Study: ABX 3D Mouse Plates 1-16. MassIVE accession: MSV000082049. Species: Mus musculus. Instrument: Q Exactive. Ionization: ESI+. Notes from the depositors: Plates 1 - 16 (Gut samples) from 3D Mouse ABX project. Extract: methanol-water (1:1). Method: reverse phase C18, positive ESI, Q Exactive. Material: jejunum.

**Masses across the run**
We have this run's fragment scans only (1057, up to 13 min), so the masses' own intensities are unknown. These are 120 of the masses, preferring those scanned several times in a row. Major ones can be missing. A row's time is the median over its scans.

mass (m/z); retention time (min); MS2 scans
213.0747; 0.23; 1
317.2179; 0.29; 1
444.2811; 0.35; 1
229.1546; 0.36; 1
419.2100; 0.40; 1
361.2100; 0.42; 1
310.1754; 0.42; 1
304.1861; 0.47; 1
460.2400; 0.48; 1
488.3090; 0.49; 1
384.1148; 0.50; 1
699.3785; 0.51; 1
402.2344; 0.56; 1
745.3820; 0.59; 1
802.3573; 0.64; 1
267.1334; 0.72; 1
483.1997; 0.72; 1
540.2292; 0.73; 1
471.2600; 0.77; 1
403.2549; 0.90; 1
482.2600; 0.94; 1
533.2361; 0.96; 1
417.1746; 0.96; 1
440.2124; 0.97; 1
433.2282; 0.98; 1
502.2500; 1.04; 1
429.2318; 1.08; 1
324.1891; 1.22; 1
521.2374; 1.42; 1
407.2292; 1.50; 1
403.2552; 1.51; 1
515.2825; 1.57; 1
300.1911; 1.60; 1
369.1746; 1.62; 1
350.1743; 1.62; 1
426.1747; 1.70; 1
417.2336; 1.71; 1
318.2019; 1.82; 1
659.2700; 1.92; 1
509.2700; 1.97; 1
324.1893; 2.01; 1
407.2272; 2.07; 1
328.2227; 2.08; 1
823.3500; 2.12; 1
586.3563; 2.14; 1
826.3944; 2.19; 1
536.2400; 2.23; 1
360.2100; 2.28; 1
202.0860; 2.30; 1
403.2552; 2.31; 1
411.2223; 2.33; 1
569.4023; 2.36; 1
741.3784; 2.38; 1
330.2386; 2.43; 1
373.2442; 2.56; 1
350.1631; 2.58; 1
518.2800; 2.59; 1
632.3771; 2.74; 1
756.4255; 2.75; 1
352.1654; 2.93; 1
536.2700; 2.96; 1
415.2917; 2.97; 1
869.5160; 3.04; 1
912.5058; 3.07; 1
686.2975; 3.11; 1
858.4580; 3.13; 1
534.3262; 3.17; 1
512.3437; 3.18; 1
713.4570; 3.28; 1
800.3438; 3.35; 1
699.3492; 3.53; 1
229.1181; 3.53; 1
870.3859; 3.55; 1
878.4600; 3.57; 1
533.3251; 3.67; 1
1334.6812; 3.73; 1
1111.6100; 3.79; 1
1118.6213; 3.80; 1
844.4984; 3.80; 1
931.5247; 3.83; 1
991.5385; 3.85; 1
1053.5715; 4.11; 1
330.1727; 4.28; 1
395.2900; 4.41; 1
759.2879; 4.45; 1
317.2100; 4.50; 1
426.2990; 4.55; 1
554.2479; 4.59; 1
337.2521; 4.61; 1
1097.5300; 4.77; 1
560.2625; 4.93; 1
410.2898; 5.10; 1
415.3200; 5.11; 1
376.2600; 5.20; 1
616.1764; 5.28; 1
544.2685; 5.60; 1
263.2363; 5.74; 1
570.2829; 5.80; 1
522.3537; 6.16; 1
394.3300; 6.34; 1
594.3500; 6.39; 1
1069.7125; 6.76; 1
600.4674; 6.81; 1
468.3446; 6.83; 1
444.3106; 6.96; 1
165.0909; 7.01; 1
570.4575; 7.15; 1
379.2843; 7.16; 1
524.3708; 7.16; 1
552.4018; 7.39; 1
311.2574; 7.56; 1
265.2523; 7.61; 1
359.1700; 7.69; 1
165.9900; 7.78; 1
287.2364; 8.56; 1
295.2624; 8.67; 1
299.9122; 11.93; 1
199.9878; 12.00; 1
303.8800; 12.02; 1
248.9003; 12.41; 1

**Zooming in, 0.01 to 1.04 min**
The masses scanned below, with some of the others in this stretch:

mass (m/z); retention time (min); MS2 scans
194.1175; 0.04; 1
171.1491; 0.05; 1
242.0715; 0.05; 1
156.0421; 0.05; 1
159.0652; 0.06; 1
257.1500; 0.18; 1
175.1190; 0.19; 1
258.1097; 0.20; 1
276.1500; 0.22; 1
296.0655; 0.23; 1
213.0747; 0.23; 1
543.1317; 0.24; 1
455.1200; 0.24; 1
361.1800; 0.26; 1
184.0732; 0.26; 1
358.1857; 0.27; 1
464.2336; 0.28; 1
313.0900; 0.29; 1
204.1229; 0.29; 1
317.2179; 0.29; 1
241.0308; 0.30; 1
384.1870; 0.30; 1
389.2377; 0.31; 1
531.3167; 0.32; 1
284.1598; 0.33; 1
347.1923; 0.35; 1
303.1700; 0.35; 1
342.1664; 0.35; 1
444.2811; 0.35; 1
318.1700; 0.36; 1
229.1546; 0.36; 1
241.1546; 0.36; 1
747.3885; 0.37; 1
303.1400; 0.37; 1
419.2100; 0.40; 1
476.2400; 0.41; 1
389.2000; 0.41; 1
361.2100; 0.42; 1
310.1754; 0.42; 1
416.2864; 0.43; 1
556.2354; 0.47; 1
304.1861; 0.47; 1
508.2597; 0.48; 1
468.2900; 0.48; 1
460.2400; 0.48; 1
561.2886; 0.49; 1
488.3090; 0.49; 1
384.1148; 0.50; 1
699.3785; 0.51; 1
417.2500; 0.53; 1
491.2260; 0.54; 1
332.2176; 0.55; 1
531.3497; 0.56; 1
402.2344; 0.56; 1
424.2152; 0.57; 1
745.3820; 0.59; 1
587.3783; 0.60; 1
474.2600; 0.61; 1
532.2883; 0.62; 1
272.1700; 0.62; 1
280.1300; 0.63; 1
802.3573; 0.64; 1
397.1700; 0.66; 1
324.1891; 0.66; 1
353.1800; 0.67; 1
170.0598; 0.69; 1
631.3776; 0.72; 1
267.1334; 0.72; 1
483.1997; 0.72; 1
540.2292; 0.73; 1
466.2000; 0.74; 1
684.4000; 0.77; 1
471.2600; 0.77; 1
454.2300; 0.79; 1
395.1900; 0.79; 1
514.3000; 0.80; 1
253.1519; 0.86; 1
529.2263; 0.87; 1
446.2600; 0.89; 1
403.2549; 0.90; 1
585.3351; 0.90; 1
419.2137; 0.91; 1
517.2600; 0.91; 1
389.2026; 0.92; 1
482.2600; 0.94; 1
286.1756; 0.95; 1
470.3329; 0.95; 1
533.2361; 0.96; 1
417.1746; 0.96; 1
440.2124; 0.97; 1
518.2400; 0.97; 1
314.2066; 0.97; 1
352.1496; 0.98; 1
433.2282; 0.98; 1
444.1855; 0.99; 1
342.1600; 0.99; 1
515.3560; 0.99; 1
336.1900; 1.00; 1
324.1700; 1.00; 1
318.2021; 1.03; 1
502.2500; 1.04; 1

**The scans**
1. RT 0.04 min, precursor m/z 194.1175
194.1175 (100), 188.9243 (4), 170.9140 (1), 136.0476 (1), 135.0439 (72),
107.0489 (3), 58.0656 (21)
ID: Tentatively (4-carboxyphenyl)methyl-trimethylazanium, C[N+](C)(C)Cc1ccc(C(=O)O)cc1 (C11H16NO2, [M]+).
Ranked candidates for C11H16NO2 [M]+: (4-carboxyphenyl)methyl-trimethylazanium, C[N+](C)(C)Cc1ccc(C(=O)O)cc1, p=58%; (3-carboxyphenyl)methyl-trimethylazanium, C[N+](C)(C)Cc1cccc(C(=O)O)c1, p=6%; none of these, p=36%
Annotated peaks: 58.0656 C3H8N+; 107.0489 C7H7O+ loss of C4H9NO; 135.0439 C8H7O2+ loss of C3H9N; 194.1175 precursor

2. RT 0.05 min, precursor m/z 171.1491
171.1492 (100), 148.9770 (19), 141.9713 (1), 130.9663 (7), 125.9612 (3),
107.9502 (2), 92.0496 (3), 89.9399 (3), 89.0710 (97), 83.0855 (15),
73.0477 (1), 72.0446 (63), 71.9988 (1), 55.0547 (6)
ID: Likely formula C9H18N2O ([M+H]+, ion C9H19N2O+).
Ranked candidates for C9H18N2O [M+H]+: 3-Cyclohexyl-1,1-dimethylurea, CN(C)C(=O)NC1CCCCC1, p=28%; none of these, p=72%
Annotated peaks: 55.0547 C4H7+; 72.0446 C3H6NO+ loss of C6H13N; 83.0855 C6H11+ loss of C3H8N2O; 89.0710 C3H9N2O+ loss of C6H10; 171.1492 precursor

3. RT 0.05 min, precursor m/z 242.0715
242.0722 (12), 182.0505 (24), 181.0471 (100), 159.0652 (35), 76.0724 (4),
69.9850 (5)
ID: [M+Na]+ of C9H14O6, probably triacetin, CC(=O)OCC(COC(C)=O)OC(C)=O. Likely class: Glycerolipids. The selected precursor is its M+1 isotope peak.

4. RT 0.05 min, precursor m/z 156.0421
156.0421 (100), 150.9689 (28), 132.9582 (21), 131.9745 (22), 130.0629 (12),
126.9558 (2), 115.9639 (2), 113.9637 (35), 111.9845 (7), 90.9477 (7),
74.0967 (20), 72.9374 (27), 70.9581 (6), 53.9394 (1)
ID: Likely inorganic or metal-containing ion. This scan alone may not settle the call.

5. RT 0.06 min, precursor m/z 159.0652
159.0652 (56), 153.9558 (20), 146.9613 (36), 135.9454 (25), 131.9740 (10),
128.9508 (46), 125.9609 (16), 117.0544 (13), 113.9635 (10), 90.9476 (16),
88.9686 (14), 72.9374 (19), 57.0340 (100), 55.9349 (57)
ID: Tentative composition C7H11O4+. Possibly formed in the source. Much of the strong signal is not assigned to this ion.

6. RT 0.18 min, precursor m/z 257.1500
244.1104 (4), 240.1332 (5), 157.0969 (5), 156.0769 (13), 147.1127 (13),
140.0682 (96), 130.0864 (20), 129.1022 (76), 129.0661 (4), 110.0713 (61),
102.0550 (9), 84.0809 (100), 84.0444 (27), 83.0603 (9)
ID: Low-mass fragments fit 147.1127 C6H15N2O2+, 130.0864 C6H12NO2+, 110.0713 C5H8N3+, 102.0550 C4H8NO2+, 84.0809 C5H10N+, 84.0444 C4H6NO+, 83.0603 C4H7N2+.

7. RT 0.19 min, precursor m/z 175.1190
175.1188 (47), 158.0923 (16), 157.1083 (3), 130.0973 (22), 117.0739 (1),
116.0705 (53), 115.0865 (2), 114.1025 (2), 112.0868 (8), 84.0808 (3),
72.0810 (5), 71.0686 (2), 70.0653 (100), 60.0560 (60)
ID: Putatively Arginine (C6H14N4O2, [M+H]+): N=C(N)NCCCC(N)C(=O)O.
Annotated peaks: 70.0653 C4H8N+; 72.0810 C4H10N+; 112.0868 C5H10N3+ loss of CH5NO2; 114.1025 C5H12N3+ loss of CH3NO2; 115.0865 C5H11N2O+ loss of CH4N2O; 116.0705 C5H10NO2+ loss of CH5N3; 130.0973 C5H12N3O+ loss of CH3NO; 157.1083 C6H13N4O+ loss of H2O; 158.0923 C6H12N3O2+ loss of NH3; 175.1188 precursor

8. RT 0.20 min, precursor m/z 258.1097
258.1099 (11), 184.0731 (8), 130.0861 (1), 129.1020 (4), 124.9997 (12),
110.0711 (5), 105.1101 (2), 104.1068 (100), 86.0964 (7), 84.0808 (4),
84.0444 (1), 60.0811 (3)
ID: Level 2: Glycero-3-phosphocholine | C8H20NO6P | [M+H]+ | C[N+](C)(C)CCOP(=O)([O-])OCC(O)CO. (Glycerophospholipids).
Annotated peaks: 60.0811 C3H10N+; 86.0964 C5H12N+; 104.1068 C5H14NO+; 124.9997 C2H6O4P+; 184.0731 C5H15NO4P+ loss of C3H6O2; 258.1099 precursor

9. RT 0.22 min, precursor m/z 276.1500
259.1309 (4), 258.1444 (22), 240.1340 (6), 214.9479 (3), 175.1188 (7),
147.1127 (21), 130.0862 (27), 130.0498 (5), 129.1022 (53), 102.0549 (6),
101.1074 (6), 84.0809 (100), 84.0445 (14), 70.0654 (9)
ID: Low-mass fragments fit 147.1127 C6H15N2O2+, 101.1074 C5H13N2+, 84.0809 C5H10N+, 70.0654 C4H8N+.

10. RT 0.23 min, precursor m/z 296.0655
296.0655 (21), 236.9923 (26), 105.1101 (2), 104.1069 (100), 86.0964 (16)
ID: Comes out with scan 8, and the two masses fit one molecule, C8H20NO6P, as [M+H]+ there and [M+K]+ here. [M+K]+ of C8H20NO6P, probably Glycero-3-phosphocholine, C[N+](C)(C)CCOP(=O)([O-])OCC(O)CO. Likely class: Glycerophospholipids.
Ranked candidates for C8H20NO6P [M+K]+: Glycero-3-phosphocholine, C[N+](C)(C)CCOP(=O)([O-])OCC(O)CO, p=87%; none of these, p=13%
Annotated peaks: 86.0964 C5H12N+; 104.1069 C5H14NO+ choline; 236.9923 C5H11KO6P+ loss of C3H9N; 296.0655 precursor

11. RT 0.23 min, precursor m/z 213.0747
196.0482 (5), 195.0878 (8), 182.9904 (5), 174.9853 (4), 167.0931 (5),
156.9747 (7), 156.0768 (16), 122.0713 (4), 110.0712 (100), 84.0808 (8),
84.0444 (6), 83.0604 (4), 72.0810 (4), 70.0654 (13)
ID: Elutes with scan 7, and together they fit one molecule, C6H14N4O2, as [M+H]+ there and [M+K]+ here. [M+K]+ of C6H14N4O2; a weak lead is Arginine, NC(N)=NCCCC(N)C(=O)O or something close to it. Likely class: Carboxylic acids and derivatives.
Ranked candidates for C6H14N4O2 [M+K]+: Arginine, NC(N)=NCCCC(N)C(=O)O, p=34%; none of these, p=66%
Annotated peaks: 70.0654 C4H8N+; 84.0444 C4H6NO+; 84.0808 C5H10N+; 110.0712 C5H8N3+; 122.0713 C6H8N3+; 156.0768 C6H10N3O2+; 196.0482 C6H11KN3O2+ loss of NH3

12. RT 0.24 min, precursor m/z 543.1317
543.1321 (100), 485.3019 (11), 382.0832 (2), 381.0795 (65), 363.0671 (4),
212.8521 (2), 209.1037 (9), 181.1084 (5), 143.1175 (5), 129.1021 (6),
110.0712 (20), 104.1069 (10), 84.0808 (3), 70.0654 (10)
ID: Precursor loses C6H10O5 to 381.0795. Low-mass fragments fit 110.0712 C5H8N3+, 104.1069 C5H14NO+, 70.0654 C4H8N+.

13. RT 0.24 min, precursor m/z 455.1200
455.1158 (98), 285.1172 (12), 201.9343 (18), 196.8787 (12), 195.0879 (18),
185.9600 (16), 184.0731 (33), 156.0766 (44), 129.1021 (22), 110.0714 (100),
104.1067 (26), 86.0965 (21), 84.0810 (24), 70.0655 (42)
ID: Low-mass fragments fit 156.0766 C6H10N3O2+, 110.0714 C5H8N3+, 104.1067 C5H14NO+, 86.0965 C5H12N+, 84.0810 C5H10N+, 70.0655 C4H8N+.

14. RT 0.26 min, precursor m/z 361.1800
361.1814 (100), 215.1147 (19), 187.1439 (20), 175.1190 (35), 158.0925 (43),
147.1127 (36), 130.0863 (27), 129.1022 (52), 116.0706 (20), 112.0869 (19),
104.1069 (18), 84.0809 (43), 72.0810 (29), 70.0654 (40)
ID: Low-mass fragments fit 158.0925 C6H12N3O2+, 147.1127 C6H15N2O2+, 130.0863 C6H12NO2+, 116.0706 C5H10NO2+, 112.0869 C5H10N3+, 104.1069 C5H14NO+, 84.0809 C5H10N+, 72.0810 C4H10N+, 70.0654 C4H8N+.

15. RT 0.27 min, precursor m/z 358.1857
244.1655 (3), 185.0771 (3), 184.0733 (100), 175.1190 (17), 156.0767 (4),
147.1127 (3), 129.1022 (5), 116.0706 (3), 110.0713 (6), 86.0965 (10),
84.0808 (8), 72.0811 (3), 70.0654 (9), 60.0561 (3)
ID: Low-mass fragments fit 110.0713 C5H8N3+, 86.0965 C5H12N+, 84.0808 C5H10N+, 70.0654 C4H8N+.

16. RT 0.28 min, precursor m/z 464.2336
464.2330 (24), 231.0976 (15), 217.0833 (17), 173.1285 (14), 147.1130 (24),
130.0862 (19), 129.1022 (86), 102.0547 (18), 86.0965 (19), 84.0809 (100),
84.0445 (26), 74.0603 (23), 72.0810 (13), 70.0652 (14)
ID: Tentative composition C18H34N5O9+. This scan alone may not settle the call.
Annotated peaks: 70.0652 C4H8N+; 72.0810 C4H10N+; 74.0603 C3H8NO+; 84.0445 C4H6NO+; 84.0809 C5H10N+; 86.0965 C5H12N+; 102.0547 C4H8NO2+; 130.0862 C6H12NO2+; 147.1130 C6H15N2O2+; 173.1285 C8H17N2O2+; 231.0976 C9H15N2O5+; 464.2330 precursor

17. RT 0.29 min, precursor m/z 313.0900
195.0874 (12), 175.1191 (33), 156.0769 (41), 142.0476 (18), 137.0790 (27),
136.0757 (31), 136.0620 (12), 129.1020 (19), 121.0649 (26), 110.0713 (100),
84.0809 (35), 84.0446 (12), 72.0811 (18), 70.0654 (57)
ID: Ranked ion formulas (unconfirmed): C13H12F3N4O2+ 0.09. Low-mass fragments fit 156.0769 C6H10N3O2+, 136.0757 C8H10NO+, 136.0620 C5H6N5+, 121.0649 C8H9O+, 110.0713 C5H8N3+, 84.0809 C5H10N+, 84.0446 C4H6NO+, 72.0811 C4H10N+, 70.0654 C4H8N+.

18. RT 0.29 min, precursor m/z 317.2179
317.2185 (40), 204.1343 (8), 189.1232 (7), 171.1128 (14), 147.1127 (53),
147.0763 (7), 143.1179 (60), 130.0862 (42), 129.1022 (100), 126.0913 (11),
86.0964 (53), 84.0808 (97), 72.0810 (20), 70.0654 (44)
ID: Likely formula C14H28N4O4 ([M+H]+, ion C14H29N4O4+). Likely class: Polypeptides.
Ranked candidates for C14H28N4O4 [M+H]+: leucylglycyllysine, CC(C)CC(N)C(=O)NCC(=O)NC(CCCCN)C(=O)O, p=9%; isoleucylglycyllysine, CCC(C)C(N)C(=O)NCC(=O)NC(CCCCN)C(=O)O, p=7%; glycylisoleucyllysine, CCC(C)C(NC(=O)CN)C(=O)NC(CCCCN)C(=O)O, p=4%; none of these, p=80%
Annotated peaks: 70.0654 C4H8N+; 72.0810 C4H10N+; 84.0808 C5H10N+; 86.0964 C5H12N+; 126.0913 C7H12NO+; 130.0862 C6H12NO2+; 143.1179 C7H15N2O+; 147.0763 C5H11N2O3+; 147.1127 C6H15N2O2+; 171.1128 C8H15N2O2+; 189.1232 C8H17N2O3+; 204.1343 C8H18N3O3+; 317.2185 precursor

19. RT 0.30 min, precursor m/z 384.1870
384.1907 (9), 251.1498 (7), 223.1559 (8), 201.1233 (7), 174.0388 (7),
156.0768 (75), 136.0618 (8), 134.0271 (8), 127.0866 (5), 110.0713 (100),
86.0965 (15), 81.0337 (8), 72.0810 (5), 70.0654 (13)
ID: [M+H]+ of C16H25N5O6; a weak lead is CC(C)CC(NC(=O)C(Cc1cnc[nH]1)NC(=O)C(N)CC(=O)O)C(=O)O or something close to it. Likely class: Polypeptides.
Annotated peaks: 70.0654 C4H8N+; 72.0810 C4H10N+; 81.0337 C5H5O+; 86.0965 C5H12N+; 110.0713 C5H8N3+; 127.0866 C6H11N2O+; 136.0618 C5H6N5+; 156.0768 C6H10N3O2+; 201.1233 C9H17N2O3+; 223.1559 C11H19N4O+; 384.1907 precursor

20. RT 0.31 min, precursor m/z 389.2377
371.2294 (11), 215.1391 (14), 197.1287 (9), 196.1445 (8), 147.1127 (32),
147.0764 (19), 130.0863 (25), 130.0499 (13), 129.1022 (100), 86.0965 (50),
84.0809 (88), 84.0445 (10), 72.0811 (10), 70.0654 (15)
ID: [M+H]+ of C17H32N4O6; a weak lead is glutamylleucyllysine, CC(C)CC(NC(=O)C(N)CCC(=O)O)C(=O)NC(CCCCN)C(=O)O or something close to it. Likely class: Polypeptides.
Ranked candidates for C17H32N4O6 [M+H]+: glutamylleucyllysine, CC(C)CC(NC(=O)C(N)CCC(=O)O)C(=O)NC(CCCCN)C(=O)O, p=21%; leucylglutamyllysine, CC(C)CC(N)C(=O)NC(CCC(=O)O)C(=O)NC(CCCCN)C(=O)O, p=9%; glutamylisoleucyllysine, CCC(C)C(NC(=O)C(N)CCC(=O)O)C(=O)NC(CCCCN)C(=O)O, p=6%; IEK, CCC(C)C(N)C(=O)NC(CCC(=O)O)C(=O)NC(CCCCN)C(=O)O, p=4%; none of these, p=60%
Annotated peaks: 70.0654 C4H8N+; 72.0811 C4H10N+; 84.0445 C4H6NO+; 84.0809 C5H10N+; 86.0965 C5H12N+; 130.0499 C5H8NO3+; 130.0863 C6H12NO2+; 147.0764 C5H11N2O3+; 147.1127 C6H15N2O2+; 196.1445 C10H18N3O+; 197.1287 C10H17N2O2+; 215.1391 C10H19N2O3+; 371.2294 C17H31N4O5+ loss of H2O

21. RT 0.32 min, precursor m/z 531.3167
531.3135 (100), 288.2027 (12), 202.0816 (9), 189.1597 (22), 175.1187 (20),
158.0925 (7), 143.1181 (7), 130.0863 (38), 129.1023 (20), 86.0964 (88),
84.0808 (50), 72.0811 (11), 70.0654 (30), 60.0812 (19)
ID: Ranked ion formulas (unconfirmed): C28H43N4O6+ 0.27. Low-mass fragments fit 158.0925 C6H12N3O2+, 143.1181 C7H15N2O+, 130.0863 C6H12NO2+, 86.0964 C5H12N+, 84.0808 C5H10N+, 72.0811 C4H10N+, 70.0654 C4H8N+, 60.0812 C3H10N+.

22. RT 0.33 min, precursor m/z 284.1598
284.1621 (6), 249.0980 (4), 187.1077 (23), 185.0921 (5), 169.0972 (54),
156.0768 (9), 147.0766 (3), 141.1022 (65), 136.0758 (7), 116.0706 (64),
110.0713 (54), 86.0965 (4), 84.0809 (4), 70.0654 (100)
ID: [M+H]+ of C13H21N3O4; a weak lead is Pro-Ala-Pro, CC(NC(=O)C1CCCN1)C(=O)N1CCCC1C(=O)O or something close to it.
Annotated peaks: 70.0654 C4H8N+; 110.0713 C5H8N3+; 116.0706 C5H10NO2+; 136.0758 C8H10NO+; 141.1022 C7H13N2O+; 156.0768 C6H10N3O2+; 169.0972 C8H13N2O2+; 185.0921 C8H13N2O3+ loss of C5H9NO; 187.1077 C8H15N2O3+ loss of C5H7NO; 284.1621 precursor

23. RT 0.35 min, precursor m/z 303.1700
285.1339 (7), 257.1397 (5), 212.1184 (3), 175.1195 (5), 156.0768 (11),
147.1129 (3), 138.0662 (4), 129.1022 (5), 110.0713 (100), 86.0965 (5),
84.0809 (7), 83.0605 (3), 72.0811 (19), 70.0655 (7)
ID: Tentative composition C17H23N2O3+. The call may need more than this one scan.

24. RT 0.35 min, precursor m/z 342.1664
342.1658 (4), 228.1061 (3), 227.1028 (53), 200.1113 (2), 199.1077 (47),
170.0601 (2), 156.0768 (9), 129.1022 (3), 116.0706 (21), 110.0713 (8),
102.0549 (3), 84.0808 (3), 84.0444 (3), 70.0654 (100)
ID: Likely Pro-Glu-Pro, O=C(O)CCC(NC(=O)C1CCCN1)C(=O)N1CCCC1C(=O)O or a close isomer (C15H23N3O6, [M+H]+). Likely class: Polypeptides.
Annotated peaks: 70.0654 C4H8N+; 110.0713 C5H8N3+; 116.0706 C5H10NO2+; 156.0768 C6H10N3O2+; 199.1077 C9H15N2O3+; 227.1028 C10H15N2O4+; 342.1658 precursor

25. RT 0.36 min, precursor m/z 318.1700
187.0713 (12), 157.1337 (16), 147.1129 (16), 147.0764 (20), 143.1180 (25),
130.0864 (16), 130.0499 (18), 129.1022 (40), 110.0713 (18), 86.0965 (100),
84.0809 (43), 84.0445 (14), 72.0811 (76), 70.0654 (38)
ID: Ranked ion formulas (unconfirmed): C18H24NO4+ 0.40. Low-mass fragments fit 157.1337 C8H17N2O+, 147.1129 C6H15N2O2+, 143.1180 C7H15N2O+, 130.0864 C6H12NO2+, 130.0499 C5H8NO3+, 110.0713 C5H8N3+, 86.0965 C5H12N+, 84.0809 C5H10N+, 84.0445 C4H6NO+, 72.0811 C4H10N+, 70.0654 C4H8N+.

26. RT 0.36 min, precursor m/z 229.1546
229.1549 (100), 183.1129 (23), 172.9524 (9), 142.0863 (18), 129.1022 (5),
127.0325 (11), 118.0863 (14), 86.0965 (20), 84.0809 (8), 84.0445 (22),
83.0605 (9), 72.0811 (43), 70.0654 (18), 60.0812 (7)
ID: [M]+ of C11H21N2O3, probably Tmap, CC(C(=O)N1CCCC1C(=O)[O-])[N+](C)(C)C. Likely class: Carboxylic acids and derivatives.
Ranked candidates for C11H20N2O3 [M]+: Tmap, CC(C(=O)N1CCCC1C(=O)[O-])[N+](C)(C)C, p=72%; none of these, p=28%
Annotated peaks: 60.0812 C3H10N+ protonated trimethylamine; 70.0654 C4H8N+ pyrrolinium (proline/pyrrolidine immonium); 72.0811 C4H10N+; 83.0605 C4H7N2+; 84.0445 C4H6NO+; 84.0809 C5H10N+; 86.0965 C5H12N+; 118.0863 C5H12NO2+; 142.0863 C7H12NO2+ loss of C4H9NO; 183.1129 C9H15N2O2+ loss of C2H6O; 229.1549 precursor

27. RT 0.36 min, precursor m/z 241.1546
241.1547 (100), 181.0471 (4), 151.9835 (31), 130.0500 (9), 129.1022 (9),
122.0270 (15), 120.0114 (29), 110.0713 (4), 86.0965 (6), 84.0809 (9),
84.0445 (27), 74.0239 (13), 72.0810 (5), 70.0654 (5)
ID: Composition C12H21N2O3+; not identified further. This scan alone may not settle the call.

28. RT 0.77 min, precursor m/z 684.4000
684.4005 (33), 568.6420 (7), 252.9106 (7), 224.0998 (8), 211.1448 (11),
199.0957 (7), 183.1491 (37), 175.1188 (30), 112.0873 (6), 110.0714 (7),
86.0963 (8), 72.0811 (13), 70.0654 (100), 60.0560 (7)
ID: Likely formula C30H53N9O9 ([M+H]+, ion C30H54N9O9+). Likely class: Polypeptides.
Annotated peaks: 70.0654 C4H8N+; 72.0811 C4H10N+; 86.0963 C5H12N+; 110.0714 C5H8N3+; 112.0873 C5H10N3+; 175.1188 C6H15N4O2+; 183.1491 C10H19N2O+; 199.0957 C10H15O4+; 211.1448 C11H19N2O2+; 684.4005 precursor

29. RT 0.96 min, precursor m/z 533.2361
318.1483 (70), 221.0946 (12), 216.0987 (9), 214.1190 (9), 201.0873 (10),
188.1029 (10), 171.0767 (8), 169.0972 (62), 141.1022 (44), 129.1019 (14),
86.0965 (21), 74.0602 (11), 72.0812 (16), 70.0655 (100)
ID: Likely formula C21H36N6O8S ([M+H]+, ion C21H37N6O8S+).
Ranked candidates for C21H36N6O8S [M+H]+: CSCCC(NC(=O)C(C)NC(=O)C1CCCN1C(=O)C(NC(=O)C(N)CC(N)=O)C(C)O)C(=O)O (in silico), p=11%; none of these, p=89%
Annotated peaks: 70.0655 C4H8N+; 72.0812 C4H10N+; 74.0602 C3H8NO+; 86.0965 C5H12N+; 141.1022 C7H13N2O+; 169.0972 C8H13N2O2+; 171.0767 C7H11N2O3+; 188.1029 C7H14N3O3+; 201.0873 C8H13N2O4+; 214.1190 C9H16N3O3+; 216.0987 C8H14N3O4+; 318.1483 C13H24N3O4S+

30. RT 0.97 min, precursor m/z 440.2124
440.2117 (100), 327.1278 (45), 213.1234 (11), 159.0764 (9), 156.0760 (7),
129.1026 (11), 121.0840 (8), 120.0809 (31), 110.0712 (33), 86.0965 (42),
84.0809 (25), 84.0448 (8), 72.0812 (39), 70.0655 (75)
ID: Tentative composition C19H30N5O7+. Another ion of the same compound would help confirm this.
Annotated peaks: 70.0655 C4H8N+; 72.0812 C4H10N+; 84.0448 C4H6NO+; 84.0809 C5H10N+; 86.0965 C5H12N+; 110.0712 C5H8N3+; 120.0809 C8H10N+; 156.0760 C6H10N3O2+; 159.0764 C6H11N2O3+; 213.1234 C10H17N2O3+; 440.2117 precursor

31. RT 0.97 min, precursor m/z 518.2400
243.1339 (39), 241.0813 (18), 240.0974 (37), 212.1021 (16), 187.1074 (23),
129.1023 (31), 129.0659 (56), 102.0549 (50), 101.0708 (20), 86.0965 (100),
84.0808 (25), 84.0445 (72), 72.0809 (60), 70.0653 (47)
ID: Low-mass fragments fit 129.0659 C5H9N2O2+, 102.0549 C4H8NO2+, 101.0708 C4H9N2O+, 86.0965 C5H12N+, 84.0808 C5H10N+, 84.0445 C4H6NO+, 72.0809 C4H10N+, 70.0653 C4H8N+.

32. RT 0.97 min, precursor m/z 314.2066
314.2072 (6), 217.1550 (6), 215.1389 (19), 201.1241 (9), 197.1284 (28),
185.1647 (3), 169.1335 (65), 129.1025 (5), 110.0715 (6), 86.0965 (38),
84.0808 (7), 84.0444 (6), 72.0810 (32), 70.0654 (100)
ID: [M+H]+ of C15H27N3O4; a weak lead is Pro-Val-Val, CC(C)C(NC(=O)C(NC(=O)C1CCCN1)C(C)C)C(=O)O or something close to it.
Annotated peaks: 70.0654 C4H8N+; 72.0810 C4H10N+; 84.0444 C4H6NO+; 84.0808 C5H10N+; 86.0965 C5H12N+; 110.0715 C5H8N3+; 169.1335 C9H17N2O+; 197.1284 C10H17N2O2+; 201.1241 C9H17N2O3+; 215.1389 C10H19N2O3+ loss of C5H9NO; 217.1550 C10H21N2O3+ loss of C5H7NO; 314.2072 precursor

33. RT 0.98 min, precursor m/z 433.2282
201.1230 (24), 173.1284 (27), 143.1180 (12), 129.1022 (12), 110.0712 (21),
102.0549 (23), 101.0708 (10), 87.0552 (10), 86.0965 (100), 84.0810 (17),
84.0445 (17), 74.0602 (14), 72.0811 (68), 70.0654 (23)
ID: Likely formula C18H32N4O8 ([M+H]+, ion C18H33N4O8+). Likely class: Polypeptides.
Annotated peaks: 70.0654 C4H8N+; 72.0811 C4H10N+; 74.0602 C3H8NO+; 84.0445 C4H6NO+; 84.0810 C5H10N+; 86.0965 C5H12N+; 87.0552 C3H7N2O+; 101.0708 C4H9N2O+; 102.0549 C4H8NO2+; 110.0712 C5H8N3+; 143.1180 C7H15N2O+; 173.1284 C8H17N2O2+; 201.1230 C9H17N2O3+

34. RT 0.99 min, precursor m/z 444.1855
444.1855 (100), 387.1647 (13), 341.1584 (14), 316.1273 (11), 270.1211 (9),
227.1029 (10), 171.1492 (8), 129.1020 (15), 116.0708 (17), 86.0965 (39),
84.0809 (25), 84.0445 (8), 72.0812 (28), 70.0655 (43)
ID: Likely formula C19H27N5O6 ([M+Na]+, ion C19H27N5NaO6+). Likely class: Polypeptides.
Annotated peaks: 70.0655 C4H8N+; 72.0812 C4H10N+; 84.0445 C4H6NO+; 84.0809 C5H10N+; 86.0965 C5H12N+; 116.0708 C5H10NO2+; 171.1492 C9H19N2O+; 227.1029 C10H15N2O4+; 270.1211 C13H17N3NaO2+; 316.1273 C14H19N3NaO4+; 341.1584 C16H22N4NaO3+; 387.1647 C17H24N4NaO5+ loss of C2H3NO; 444.1855 precursor

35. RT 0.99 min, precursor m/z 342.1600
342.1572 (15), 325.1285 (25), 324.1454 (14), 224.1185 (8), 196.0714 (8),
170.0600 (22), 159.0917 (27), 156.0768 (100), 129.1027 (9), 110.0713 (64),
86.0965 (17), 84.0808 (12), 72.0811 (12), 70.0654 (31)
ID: Ranked ion formulas (unconfirmed): C19H21FN3O2+ 0.09. Low-mass fragments fit 159.0917 C10H11N2+, 156.0768 C6H10N3O2+, 110.0713 C5H8N3+, 86.0965 C5H12N+, 84.0808 C5H10N+, 72.0811 C4H10N+, 70.0654 C4H8N+.

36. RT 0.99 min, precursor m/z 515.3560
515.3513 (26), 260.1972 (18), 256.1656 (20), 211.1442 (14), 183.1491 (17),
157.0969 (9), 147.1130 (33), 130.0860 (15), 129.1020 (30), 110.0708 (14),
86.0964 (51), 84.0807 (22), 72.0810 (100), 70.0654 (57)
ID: Likely formula C24H46N6O6 ([M+H]+, ion C24H47N6O6+). Likely class: Polypeptides.
Annotated peaks: 70.0654 C4H8N+; 72.0810 C4H10N+; 84.0807 C5H10N+; 86.0964 C5H12N+; 110.0708 C5H8N3+; 130.0860 C6H12NO2+; 147.1130 C6H15N2O2+; 157.0969 C7H13N2O2+; 183.1491 C10H19N2O+; 211.1442 C11H19N2O2+; 256.1656 C12H22N3O3+; 260.1972 C12H26N3O3+; 515.3513 precursor

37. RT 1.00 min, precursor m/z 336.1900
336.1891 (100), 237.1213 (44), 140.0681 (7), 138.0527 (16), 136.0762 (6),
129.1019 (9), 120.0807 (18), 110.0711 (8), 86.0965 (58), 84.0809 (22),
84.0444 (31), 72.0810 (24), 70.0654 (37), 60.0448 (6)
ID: [M+Na]+ of C15H27N3O4; a weak lead is Pro-Val-Val, CC(C)C(NC(=O)C(NC(=O)C1CCCN1)C(C)C)C(=O)O or something close to it. Another ion of the same compound would help confirm this.
Annotated peaks: 60.0448 C2H6NO+; 70.0654 C4H8N+; 72.0810 C4H10N+; 84.0444 C4H6NO+; 84.0809 C5H10N+; 86.0965 C5H12N+; 110.0711 C5H8N3+; 120.0807 C8H10N+; 136.0762 C8H10NO+; 138.0527 C5H9NNaO2+; 140.0681 C5H11NNaO2+; 237.1213 C10H18N2NaO3+ loss of C5H9NO; 336.1891 precursor

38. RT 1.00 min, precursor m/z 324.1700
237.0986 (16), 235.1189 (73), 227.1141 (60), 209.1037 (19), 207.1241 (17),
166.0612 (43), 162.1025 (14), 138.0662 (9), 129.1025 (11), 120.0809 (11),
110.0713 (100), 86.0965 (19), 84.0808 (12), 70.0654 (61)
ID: Low-mass fragments fit 162.1025 C9H12N3+, 138.0662 C6H8N3O+, 120.0809 C8H10N+, 110.0713 C5H8N3+, 86.0965 C5H12N+, 84.0808 C5H10N+, 70.0654 C4H8N+.

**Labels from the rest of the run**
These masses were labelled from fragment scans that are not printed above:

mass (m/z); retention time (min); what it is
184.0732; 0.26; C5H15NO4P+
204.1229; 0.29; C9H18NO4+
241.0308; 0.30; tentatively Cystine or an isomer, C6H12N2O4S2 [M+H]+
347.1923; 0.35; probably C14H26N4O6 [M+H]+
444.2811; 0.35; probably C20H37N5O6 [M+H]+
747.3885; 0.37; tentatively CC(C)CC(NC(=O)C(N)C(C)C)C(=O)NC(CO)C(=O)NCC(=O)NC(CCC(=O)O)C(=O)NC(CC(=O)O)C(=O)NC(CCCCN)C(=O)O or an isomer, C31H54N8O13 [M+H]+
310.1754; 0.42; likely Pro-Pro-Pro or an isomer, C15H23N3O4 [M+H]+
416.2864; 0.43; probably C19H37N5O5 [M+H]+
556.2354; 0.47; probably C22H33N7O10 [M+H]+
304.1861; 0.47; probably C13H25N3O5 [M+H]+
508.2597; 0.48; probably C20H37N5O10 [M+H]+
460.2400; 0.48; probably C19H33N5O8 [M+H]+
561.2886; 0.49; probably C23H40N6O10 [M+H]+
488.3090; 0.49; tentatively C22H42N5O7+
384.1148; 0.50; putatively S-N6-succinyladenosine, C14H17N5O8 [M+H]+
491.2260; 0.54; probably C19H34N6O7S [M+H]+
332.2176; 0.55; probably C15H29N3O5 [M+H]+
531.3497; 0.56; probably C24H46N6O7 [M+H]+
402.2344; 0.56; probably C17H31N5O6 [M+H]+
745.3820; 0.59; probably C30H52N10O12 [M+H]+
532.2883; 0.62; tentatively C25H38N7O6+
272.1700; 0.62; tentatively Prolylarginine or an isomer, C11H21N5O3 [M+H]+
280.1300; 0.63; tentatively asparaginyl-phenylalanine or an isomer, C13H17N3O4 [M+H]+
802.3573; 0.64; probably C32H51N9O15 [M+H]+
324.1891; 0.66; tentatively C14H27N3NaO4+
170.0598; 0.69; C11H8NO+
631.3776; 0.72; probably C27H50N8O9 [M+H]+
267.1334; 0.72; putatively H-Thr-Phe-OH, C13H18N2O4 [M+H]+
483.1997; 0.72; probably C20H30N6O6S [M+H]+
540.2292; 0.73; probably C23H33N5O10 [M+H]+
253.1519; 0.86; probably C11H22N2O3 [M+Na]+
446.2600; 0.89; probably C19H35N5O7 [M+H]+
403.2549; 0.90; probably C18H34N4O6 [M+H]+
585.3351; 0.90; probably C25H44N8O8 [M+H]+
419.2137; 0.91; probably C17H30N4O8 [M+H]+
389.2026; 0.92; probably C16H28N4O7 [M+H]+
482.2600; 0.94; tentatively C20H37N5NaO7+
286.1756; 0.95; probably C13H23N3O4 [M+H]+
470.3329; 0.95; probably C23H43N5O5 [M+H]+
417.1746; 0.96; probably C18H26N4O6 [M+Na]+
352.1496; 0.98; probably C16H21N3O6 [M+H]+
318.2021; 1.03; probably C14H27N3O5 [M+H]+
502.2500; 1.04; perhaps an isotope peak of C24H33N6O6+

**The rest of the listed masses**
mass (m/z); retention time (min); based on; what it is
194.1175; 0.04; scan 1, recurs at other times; tentatively (4-carboxyphenyl)methyl-trimethylazanium, C11H16NO2 [M]+, usually a lab contaminant (perhaps background, or a peak's tail)
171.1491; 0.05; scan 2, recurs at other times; probably C9H18N2O [M+H]+ (perhaps background, or a peak's tail)
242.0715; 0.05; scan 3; perhaps an isotope peak of C9H14NaO6+
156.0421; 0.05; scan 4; probably an inorganic or metal-containing ion
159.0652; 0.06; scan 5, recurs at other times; tentatively C7H11O4+ (the spectrum may be mixed) (perhaps background, or a peak's tail)
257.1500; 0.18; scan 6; no label
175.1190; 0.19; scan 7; putatively Arginine, C6H14N4O2 [M+H]+
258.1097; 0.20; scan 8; putatively Glycero-3-phosphocholine, C8H20NO6P [M+H]+
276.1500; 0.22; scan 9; no label
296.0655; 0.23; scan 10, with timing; probably [M+K]+ of the molecule that gives 258.1097 (putatively Glycero-3-phosphocholine)
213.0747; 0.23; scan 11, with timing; probably [M+K]+ of the molecule that gives 175.1190 (putatively Arginine)
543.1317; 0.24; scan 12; no label
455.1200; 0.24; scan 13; no label
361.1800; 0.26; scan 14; no label
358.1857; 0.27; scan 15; no label
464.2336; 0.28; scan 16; tentatively C18H34N5O9+
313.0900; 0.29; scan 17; no label
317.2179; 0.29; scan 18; probably C14H28N4O4 [M+H]+
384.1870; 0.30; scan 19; tentatively CC(C)CC(NC(=O)C(Cc1cnc[nH]1)NC(=O)C(N)CC(=O)O)C(=O)O or an isomer, C16H25N5O6 [M+H]+
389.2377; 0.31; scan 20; tentatively glutamylleucyllysine or an isomer, C17H32N4O6 [M+H]+
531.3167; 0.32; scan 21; no label
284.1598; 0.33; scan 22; tentatively Pro-Ala-Pro or an isomer, C13H21N3O4 [M+H]+
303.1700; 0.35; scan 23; tentatively C17H23N2O3+
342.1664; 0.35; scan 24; likely Pro-Glu-Pro or an isomer, C15H23N3O6 [M+H]+
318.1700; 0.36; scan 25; no label
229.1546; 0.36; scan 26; likely Tmap, C11H21N2O3 [M]+
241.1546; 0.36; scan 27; probably C12H21N2O3+
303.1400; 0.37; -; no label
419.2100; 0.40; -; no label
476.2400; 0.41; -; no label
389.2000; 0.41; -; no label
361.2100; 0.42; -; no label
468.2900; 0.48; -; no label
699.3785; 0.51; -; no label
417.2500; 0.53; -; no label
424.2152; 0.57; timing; probably [M+Na]+ of the molecule that gives 402.2344 (C17H31N5O6)
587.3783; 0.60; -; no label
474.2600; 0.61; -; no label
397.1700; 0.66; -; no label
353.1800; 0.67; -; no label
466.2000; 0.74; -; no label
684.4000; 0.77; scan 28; probably C30H53N9O9 [M+H]+
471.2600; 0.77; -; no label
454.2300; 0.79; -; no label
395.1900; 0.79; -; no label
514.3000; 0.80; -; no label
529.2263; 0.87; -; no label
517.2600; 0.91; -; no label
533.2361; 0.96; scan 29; probably C21H36N6O8S [M+H]+
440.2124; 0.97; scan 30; tentatively C19H30N5O7+
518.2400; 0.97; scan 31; no label
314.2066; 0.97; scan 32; tentatively Pro-Val-Val or an isomer, C15H27N3O4 [M+H]+
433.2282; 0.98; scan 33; probably C18H32N4O8 [M+H]+
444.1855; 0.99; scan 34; probably C19H27N5O6 [M+Na]+
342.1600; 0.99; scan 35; no label
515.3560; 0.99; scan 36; probably C24H46N6O6 [M+H]+
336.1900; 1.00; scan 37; tentatively Pro-Val-Val or an isomer, C15H27N3O4 [M+Na]+
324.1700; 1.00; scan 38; no label

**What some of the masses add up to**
- At 0.19 min, 2 masses probably come from one molecule, putatively Arginine (C6H14N4O2): 175.1190 [M+H]+ and 213.0747 [M+K]+.
- At 0.20 min, 2 masses probably come from one molecule, putatively Glycero-3-phosphocholine (C8H20NO6P): 258.1097 [M+H]+ and 296.0655 [M+K]+.
- At 0.56 min, 2 masses probably come from one molecule, C17H31N5O6: 402.2344 [M+H]+ and 424.2152 [M+Na]+.